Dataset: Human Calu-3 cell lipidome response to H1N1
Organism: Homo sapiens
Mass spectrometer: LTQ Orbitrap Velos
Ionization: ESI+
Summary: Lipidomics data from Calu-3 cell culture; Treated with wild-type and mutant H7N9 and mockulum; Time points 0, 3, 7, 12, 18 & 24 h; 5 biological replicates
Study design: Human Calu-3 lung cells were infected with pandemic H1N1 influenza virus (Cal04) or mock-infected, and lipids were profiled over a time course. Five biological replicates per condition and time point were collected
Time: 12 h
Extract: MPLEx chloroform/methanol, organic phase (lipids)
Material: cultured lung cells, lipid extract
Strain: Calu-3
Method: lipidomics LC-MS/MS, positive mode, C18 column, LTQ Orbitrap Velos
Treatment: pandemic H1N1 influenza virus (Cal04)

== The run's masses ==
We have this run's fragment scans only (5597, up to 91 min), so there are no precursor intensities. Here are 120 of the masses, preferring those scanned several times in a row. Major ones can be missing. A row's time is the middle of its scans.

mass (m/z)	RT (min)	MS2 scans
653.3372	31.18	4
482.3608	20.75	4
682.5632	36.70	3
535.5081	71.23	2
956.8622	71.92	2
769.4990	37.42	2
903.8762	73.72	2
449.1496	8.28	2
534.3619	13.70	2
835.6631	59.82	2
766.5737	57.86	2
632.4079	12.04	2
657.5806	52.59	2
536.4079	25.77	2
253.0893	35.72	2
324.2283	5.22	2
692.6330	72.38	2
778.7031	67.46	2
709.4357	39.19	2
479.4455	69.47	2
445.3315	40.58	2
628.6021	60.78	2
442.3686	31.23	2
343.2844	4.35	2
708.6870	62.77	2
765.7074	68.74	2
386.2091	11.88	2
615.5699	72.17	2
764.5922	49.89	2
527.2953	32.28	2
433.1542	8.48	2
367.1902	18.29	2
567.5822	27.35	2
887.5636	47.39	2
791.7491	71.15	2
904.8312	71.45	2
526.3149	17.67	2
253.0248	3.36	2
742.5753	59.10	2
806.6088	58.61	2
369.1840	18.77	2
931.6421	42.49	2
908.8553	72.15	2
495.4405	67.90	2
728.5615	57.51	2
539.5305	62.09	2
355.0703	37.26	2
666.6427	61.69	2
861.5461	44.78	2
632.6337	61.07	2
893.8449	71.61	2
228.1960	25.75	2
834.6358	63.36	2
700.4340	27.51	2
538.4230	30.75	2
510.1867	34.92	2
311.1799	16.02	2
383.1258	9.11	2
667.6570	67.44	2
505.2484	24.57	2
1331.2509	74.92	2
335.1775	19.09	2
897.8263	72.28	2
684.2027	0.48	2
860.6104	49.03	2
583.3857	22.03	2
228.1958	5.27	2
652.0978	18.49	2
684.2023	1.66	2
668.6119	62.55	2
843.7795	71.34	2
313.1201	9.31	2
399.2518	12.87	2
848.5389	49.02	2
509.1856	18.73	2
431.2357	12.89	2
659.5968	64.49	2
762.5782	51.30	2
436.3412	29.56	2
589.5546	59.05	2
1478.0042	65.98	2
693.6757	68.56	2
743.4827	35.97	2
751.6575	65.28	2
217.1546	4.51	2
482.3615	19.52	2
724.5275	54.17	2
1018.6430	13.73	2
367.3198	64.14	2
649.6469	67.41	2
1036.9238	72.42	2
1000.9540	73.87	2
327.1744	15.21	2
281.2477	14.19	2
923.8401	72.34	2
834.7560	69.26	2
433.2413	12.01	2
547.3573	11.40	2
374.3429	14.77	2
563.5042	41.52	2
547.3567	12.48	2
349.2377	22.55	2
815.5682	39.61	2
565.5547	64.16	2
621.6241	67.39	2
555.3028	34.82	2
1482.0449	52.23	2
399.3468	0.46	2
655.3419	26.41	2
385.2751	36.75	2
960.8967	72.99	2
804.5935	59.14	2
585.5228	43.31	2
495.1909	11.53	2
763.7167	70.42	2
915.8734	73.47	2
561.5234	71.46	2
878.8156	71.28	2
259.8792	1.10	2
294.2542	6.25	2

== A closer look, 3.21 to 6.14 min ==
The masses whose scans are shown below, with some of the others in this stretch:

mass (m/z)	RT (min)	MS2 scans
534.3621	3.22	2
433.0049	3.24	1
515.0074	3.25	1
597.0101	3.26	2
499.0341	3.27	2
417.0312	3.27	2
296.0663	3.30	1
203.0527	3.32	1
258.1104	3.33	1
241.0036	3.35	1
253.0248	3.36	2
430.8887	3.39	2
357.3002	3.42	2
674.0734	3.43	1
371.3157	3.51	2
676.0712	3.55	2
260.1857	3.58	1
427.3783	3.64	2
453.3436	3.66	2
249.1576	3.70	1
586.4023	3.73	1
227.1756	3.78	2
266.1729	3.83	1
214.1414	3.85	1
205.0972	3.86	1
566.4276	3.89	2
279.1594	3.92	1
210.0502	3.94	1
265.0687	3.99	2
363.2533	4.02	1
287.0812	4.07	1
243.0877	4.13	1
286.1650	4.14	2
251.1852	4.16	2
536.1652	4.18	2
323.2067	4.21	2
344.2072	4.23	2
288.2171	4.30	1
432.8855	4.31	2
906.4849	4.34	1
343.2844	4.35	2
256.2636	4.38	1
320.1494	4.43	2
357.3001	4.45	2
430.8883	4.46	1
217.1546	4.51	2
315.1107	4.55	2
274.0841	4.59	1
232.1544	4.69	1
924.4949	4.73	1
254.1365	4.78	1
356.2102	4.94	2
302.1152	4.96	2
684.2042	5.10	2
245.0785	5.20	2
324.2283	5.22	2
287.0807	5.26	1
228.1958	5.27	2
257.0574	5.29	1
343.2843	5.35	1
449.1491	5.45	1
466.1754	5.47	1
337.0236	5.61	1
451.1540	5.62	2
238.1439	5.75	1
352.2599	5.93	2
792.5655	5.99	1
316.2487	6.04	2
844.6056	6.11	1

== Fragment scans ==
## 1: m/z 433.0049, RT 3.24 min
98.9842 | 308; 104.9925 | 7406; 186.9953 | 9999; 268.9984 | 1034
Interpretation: Reads as salt cluster ion (C10H15O10Na6+). Estimated probability 0.87.

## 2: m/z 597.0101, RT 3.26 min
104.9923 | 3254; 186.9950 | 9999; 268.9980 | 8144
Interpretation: Reads as salt cluster ion (C14H21O14Na8+). Estimated probability 0.94.

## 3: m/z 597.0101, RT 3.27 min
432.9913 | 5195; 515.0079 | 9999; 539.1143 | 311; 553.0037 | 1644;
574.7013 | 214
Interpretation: Reads as salt cluster ion (C14H21O14Na8+). A better scan would help confirm this. Estimated probability 0.92.

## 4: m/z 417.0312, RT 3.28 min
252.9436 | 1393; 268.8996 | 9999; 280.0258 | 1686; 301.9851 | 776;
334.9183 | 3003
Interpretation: Reads as inorganic or metal-containing ion. Estimated probability 0.65.

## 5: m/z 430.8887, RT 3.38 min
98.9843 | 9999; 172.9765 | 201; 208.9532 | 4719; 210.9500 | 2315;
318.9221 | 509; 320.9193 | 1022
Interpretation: Reads as inorganic or metal-containing ion. Estimated probability 0.80.

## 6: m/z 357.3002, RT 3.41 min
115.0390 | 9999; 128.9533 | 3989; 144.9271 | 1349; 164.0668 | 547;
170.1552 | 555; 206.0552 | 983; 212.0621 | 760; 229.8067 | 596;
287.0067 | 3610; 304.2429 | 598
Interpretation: Likely formula C21H40O4 ([M+H]+, ion C21H41O4+). A better scan would help confirm this. Estimated probability 0.71.
Peak formulas, by exact mass: 115.0390: C5H7O3+

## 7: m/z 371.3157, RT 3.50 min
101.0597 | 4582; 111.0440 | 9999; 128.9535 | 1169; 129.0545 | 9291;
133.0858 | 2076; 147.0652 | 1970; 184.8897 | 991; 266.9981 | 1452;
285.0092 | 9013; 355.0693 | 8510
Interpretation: Tentatively Di(2-ethylhexyl) adipate, CCCCC(CC)COC(=O)CCCCC(=O)OCC(CC)CCCC (C22H42O4, [M+H]+). A better scan would help confirm this. Estimated probability 0.63.
Possible structures for C22H42O4 [M+H]+ (probability): 63% Di(2-ethylhexyl) adipate, CCCCC(CC)COC(=O)CCCCC(=O)OCC(CC)CCCC; 8% Dioctyl adipate, CCCCCCCCOC(=O)CCCCC(=O)OCCCCCCCC; 29% other
Peak formulas, by exact mass: 101.0597: C5H9O2+; 111.0440: C6H7O2+; 129.0545: C6H9O3+; 147.0652: C6H11O4+

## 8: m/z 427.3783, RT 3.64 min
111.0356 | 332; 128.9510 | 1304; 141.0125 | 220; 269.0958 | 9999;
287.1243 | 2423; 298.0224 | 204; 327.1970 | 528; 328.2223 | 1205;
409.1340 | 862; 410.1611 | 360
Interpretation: Ion formula C26H51O4+; adduct and structure open. A better scan would help confirm this. Some main peaks are unassigned, so the spectrum may be mixed.

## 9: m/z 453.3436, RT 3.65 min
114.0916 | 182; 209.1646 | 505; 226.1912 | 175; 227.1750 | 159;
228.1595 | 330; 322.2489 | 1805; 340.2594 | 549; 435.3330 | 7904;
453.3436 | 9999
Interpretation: Tentatively O=C1CCCCCNC(=O)CCCCCNC(=O)CCCCCNC(=O)CCCCCN1 (C24H44N4O4, [M+H]+). Estimated probability 0.51.
Possible structures for C24H44N4O4 [M+H]+ (probability): 51% O=C1CCCCCNC(=O)CCCCCNC(=O)CCCCCNC(=O)CCCCCN1; 49% other
Peak formulas, by exact mass: 209.1646: C12H21N2O+; 228.1595: C12H22NO3+; 322.2489: C18H32N3O2+; 340.2594: C18H34N3O3+; 435.3330: C24H43N4O3+ loss of H2O; 453.3436: C24H45N4O4+ (precursor)

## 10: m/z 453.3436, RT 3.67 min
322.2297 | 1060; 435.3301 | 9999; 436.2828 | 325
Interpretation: Ion formula C24H45N4O4+; adduct and structure open. A better scan would help confirm this.

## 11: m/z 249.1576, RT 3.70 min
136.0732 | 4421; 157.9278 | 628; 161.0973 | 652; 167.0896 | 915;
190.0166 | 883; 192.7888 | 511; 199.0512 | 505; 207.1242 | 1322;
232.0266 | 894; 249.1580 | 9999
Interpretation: Ion formula C12H22N2NaO2+; adduct and structure open. A better scan would help confirm this. Estimated probability 0.96.
Peak formulas, by exact mass: 136.0732: C6H11NNaO+; 249.1580: C12H22N2NaO2+ (precursor)

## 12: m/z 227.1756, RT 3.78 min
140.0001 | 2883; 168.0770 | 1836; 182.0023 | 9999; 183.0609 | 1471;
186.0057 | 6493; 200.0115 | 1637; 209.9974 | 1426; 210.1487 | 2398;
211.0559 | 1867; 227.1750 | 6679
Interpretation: Best ion formula, uncertain: C12H23N2O2+. A better scan would help confirm this. Some main peaks are unassigned, so the spectrum may be mixed.

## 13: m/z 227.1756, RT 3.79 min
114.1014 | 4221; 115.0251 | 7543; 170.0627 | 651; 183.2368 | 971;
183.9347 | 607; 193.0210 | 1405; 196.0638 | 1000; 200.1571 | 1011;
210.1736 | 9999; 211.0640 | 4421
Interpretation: Best ion formula, uncertain: C12H23N2O2+. Some main peaks are unassigned, so the spectrum may be mixed.

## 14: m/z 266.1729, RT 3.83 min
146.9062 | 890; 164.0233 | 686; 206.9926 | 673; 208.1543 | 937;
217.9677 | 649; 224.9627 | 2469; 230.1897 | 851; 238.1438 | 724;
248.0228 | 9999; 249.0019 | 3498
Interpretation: Best ion formula, uncertain: C13H25NNaO3+. This ion alone may not settle the call. Some main peaks are unassigned, so the spectrum may be mixed.

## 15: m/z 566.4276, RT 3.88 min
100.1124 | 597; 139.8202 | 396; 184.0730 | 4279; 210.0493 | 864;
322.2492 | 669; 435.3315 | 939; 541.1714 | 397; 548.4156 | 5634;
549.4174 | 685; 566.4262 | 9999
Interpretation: Precursor loses H2O to 548.4156. Small ions: 100.1124 C6H14N+. No formula scored well. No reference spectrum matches.

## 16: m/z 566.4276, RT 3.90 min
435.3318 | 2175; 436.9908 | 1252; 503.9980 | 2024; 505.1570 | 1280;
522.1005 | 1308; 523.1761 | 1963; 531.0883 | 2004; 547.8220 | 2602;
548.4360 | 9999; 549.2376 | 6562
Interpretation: Best ion formula, uncertain: C30H56N5O5+. A better scan would help confirm this. Some main peaks are unassigned, so the spectrum may be mixed.

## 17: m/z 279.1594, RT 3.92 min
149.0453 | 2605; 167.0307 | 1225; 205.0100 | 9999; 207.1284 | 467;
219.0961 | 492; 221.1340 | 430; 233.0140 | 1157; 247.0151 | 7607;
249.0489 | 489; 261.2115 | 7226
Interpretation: Ion formula C16H23O4+; adduct and structure open. A better scan would help confirm this. Some main peaks are unassigned, so the spectrum may be mixed.

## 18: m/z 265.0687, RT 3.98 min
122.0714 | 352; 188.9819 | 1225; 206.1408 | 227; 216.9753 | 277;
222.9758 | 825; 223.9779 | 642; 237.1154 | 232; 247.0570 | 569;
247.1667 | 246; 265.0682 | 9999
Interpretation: Precursor loses H2O to 247.0570. No formula scored well. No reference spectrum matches.

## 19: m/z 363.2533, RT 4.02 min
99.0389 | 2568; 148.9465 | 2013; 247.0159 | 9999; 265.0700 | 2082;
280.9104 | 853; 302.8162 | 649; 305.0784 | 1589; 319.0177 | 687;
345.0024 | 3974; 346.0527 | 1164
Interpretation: Best ion formula, uncertain: C22H35O4+. A better scan would help confirm this. Some main peaks are unassigned, so the spectrum may be mixed.

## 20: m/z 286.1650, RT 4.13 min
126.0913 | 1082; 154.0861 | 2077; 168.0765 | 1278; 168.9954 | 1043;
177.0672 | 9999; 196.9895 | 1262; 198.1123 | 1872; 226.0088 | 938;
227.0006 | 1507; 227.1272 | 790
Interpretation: No formula scored well. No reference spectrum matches.

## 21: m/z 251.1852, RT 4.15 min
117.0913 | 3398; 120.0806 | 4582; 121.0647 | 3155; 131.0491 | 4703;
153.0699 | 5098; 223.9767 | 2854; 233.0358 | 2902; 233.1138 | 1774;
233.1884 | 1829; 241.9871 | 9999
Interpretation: Small ions: 120.0806 C8H10N+, 117.0913 C6H13O2+. Commonly read as 120.0806 (phenylalanine immonium), though other structures fit. No formula scored well. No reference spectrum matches.

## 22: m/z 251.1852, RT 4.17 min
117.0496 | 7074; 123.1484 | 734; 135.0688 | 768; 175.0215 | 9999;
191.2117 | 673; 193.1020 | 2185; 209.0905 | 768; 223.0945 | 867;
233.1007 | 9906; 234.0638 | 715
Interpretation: Best ion formula, uncertain: C12H27O5+. A better scan would help confirm this. Some main peaks are unassigned, so the spectrum may be mixed.

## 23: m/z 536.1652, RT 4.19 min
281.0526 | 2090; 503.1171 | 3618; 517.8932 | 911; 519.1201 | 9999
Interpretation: Reads as siloxane background ion. A better scan would help confirm this. Estimated probability 0.93.

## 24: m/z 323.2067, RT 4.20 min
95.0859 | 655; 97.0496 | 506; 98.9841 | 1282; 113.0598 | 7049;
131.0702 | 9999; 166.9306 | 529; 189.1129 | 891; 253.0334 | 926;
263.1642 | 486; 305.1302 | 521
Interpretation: Tentative formulas, best first: C15H31O7+ 0.61. If right, neutral C15H30O7, [M+H]+. If C15H31O7+: assigned product ions: 189.1129 C9H17O4+, 131.0702 C6H11O3+, 113.0598 C6H9O2+, 95.0859 C7H11+. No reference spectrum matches.

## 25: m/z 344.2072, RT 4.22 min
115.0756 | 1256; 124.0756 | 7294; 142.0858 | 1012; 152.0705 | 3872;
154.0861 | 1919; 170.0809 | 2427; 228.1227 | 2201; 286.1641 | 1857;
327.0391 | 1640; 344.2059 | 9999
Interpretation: Best ion formula, uncertain: C17H30NO6+. Estimated probability 0.57.
Peak formulas, by exact mass: 115.0756: C6H11O2+; 124.0756: C7H10NO+; 142.0858: C7H12NO2+; 152.0705: C8H10NO2+; 154.0861: C8H12NO2+; 170.0809: C8H12NO3+; 228.1227: C11H18NO4+; 286.1641: C14H24NO5+ loss of C3H6O; 344.2059: C17H30NO6+ (precursor)

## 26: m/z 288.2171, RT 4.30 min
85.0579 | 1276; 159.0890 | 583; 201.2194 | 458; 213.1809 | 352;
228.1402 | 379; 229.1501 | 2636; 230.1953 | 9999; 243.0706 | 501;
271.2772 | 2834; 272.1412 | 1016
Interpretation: Best ion formula, uncertain: C15H30NO4+. A better scan would help confirm this. Some main peaks are unassigned, so the spectrum may be mixed.

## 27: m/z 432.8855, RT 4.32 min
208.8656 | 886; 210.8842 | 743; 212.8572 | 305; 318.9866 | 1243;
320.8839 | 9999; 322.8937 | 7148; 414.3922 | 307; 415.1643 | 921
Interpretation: Reads as inorganic or metal-containing ion. A better scan would help confirm this. Estimated probability 0.61.

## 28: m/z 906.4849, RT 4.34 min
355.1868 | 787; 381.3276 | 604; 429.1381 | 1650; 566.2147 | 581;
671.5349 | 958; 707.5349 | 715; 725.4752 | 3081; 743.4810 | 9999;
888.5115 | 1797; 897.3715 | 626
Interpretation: Ion formula C47H72NO16+; adduct and structure open. A better scan would help confirm this.

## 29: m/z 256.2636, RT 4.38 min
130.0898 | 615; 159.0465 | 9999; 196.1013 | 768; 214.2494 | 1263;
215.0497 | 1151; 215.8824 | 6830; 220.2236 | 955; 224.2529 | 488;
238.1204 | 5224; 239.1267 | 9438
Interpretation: Best ion formula, uncertain: C16H34NO+. Some main peaks are unassigned, so the spectrum may be mixed.

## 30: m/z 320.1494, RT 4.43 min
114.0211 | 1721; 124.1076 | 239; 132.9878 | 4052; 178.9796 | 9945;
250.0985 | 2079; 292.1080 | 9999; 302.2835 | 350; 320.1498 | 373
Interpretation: Ion formula C17H22NO5+; adduct and structure open. A better scan would help confirm this. Some main peaks are unassigned, so the spectrum may be mixed.

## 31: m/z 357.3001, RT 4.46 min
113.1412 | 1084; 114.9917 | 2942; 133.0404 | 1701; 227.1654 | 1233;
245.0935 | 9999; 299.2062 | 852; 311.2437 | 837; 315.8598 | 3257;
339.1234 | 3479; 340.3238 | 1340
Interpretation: Ion formula C21H41O4+; adduct and structure open. A better scan would help confirm this. Some main peaks are unassigned, so the spectrum may be mixed.

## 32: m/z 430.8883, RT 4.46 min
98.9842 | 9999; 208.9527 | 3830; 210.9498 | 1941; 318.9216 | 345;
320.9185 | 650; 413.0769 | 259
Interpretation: Reads as inorganic or metal-containing ion. Estimated probability 0.80.

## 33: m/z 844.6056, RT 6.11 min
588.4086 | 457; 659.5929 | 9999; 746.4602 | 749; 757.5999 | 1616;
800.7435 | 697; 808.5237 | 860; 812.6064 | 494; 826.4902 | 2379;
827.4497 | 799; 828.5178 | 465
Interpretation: Level 3: PS 40:2 | C46H86NO10P | [M+H]+.

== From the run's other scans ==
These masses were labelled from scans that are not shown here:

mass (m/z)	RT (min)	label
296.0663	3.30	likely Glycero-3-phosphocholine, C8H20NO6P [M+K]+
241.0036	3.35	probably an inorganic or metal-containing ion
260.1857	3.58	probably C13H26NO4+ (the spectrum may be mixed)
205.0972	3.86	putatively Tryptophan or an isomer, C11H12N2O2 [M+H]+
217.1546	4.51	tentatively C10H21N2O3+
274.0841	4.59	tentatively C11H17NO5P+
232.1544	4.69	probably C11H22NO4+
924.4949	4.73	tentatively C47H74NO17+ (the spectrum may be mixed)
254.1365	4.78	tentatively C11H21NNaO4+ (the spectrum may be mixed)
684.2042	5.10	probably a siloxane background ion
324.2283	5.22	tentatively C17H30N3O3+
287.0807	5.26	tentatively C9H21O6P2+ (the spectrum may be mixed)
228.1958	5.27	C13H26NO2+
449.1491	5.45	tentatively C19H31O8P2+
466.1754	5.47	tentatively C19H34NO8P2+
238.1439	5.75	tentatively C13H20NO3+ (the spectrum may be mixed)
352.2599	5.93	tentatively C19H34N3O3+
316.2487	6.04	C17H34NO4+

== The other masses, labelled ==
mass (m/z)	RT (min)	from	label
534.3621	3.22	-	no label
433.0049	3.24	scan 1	probably a salt cluster ion
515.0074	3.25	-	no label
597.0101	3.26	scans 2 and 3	probably a salt cluster ion
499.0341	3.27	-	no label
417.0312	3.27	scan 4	probably an inorganic or metal-containing ion
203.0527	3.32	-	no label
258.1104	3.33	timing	probably [M+H]+ of the molecule that gives 296.0663 (likely Glycero-3-phosphocholine)
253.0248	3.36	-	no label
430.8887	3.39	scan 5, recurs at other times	probably an inorganic or metal-containing ion (perhaps background, or a peak's tail)
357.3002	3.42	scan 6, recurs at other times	probably C21H40O4 [M+H]+ (perhaps background, or a peak's tail)
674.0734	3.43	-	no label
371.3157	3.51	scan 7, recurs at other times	tentatively Di(2-ethylhexyl) adipate, C22H42O4 [M+H]+, usually a lab contaminant (perhaps background, or a peak's tail)
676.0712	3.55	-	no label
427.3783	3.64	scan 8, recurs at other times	probably C26H51O4+ (the spectrum may be mixed) (perhaps background, or a peak's tail)
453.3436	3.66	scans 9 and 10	tentatively O=C1CCCCCNC(=O)CCCCCNC(=O)CCCCCNC(=O)CCCCCN1, C24H44N4O4 [M+H]+, usually a lab contaminant
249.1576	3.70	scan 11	probably C12H22N2NaO2+
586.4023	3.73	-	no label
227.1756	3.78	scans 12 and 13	tentatively C12H23N2O2+ (the spectrum may be mixed)
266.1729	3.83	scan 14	tentatively C13H25NNaO3+ (the spectrum may be mixed)
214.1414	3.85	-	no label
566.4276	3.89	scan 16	tentatively C30H56N5O5+ (the spectrum may be mixed)
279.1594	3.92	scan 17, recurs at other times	probably C16H23O4+ (the spectrum may be mixed) (perhaps background, or a peak's tail)
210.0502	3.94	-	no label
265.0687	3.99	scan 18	no label
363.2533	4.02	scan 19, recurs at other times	tentatively C22H35O4+ (the spectrum may be mixed) (perhaps background, or a peak's tail)
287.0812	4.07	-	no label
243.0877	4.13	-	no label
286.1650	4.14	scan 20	no label
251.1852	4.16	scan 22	tentatively C12H27O5+ (the spectrum may be mixed)
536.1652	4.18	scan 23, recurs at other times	probably a siloxane background ion (perhaps background, or a peak's tail)
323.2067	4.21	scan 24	no label
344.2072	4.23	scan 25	tentatively C17H30NO6+
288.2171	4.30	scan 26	tentatively C15H30NO4+ (the spectrum may be mixed)
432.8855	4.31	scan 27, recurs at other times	probably an inorganic or metal-containing ion (perhaps background, or a peak's tail)
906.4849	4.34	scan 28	probably C47H72NO16+
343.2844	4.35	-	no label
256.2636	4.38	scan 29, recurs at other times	tentatively C16H34NO+ (the spectrum may be mixed) (perhaps background, or a peak's tail)
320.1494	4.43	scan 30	probably C17H22NO5+ (the spectrum may be mixed)
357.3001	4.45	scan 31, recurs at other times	probably C21H41O4+ (the spectrum may be mixed) (perhaps background, or a peak's tail)
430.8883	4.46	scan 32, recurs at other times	probably an inorganic or metal-containing ion (perhaps background, or a peak's tail)
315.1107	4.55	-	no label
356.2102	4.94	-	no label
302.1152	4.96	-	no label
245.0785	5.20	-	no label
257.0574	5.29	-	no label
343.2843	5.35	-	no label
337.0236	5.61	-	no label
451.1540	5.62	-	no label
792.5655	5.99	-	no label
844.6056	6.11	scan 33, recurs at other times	PS 40:2, C46H86NO10P [M+H]+ (perhaps background, or a peak's tail)

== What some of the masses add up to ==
- At 3.30 min, 2 masses probably come from one molecule, likely Glycero-3-phosphocholine (C8H20NO6P): 296.0663 [M+K]+ and 258.1104 [M+H]+.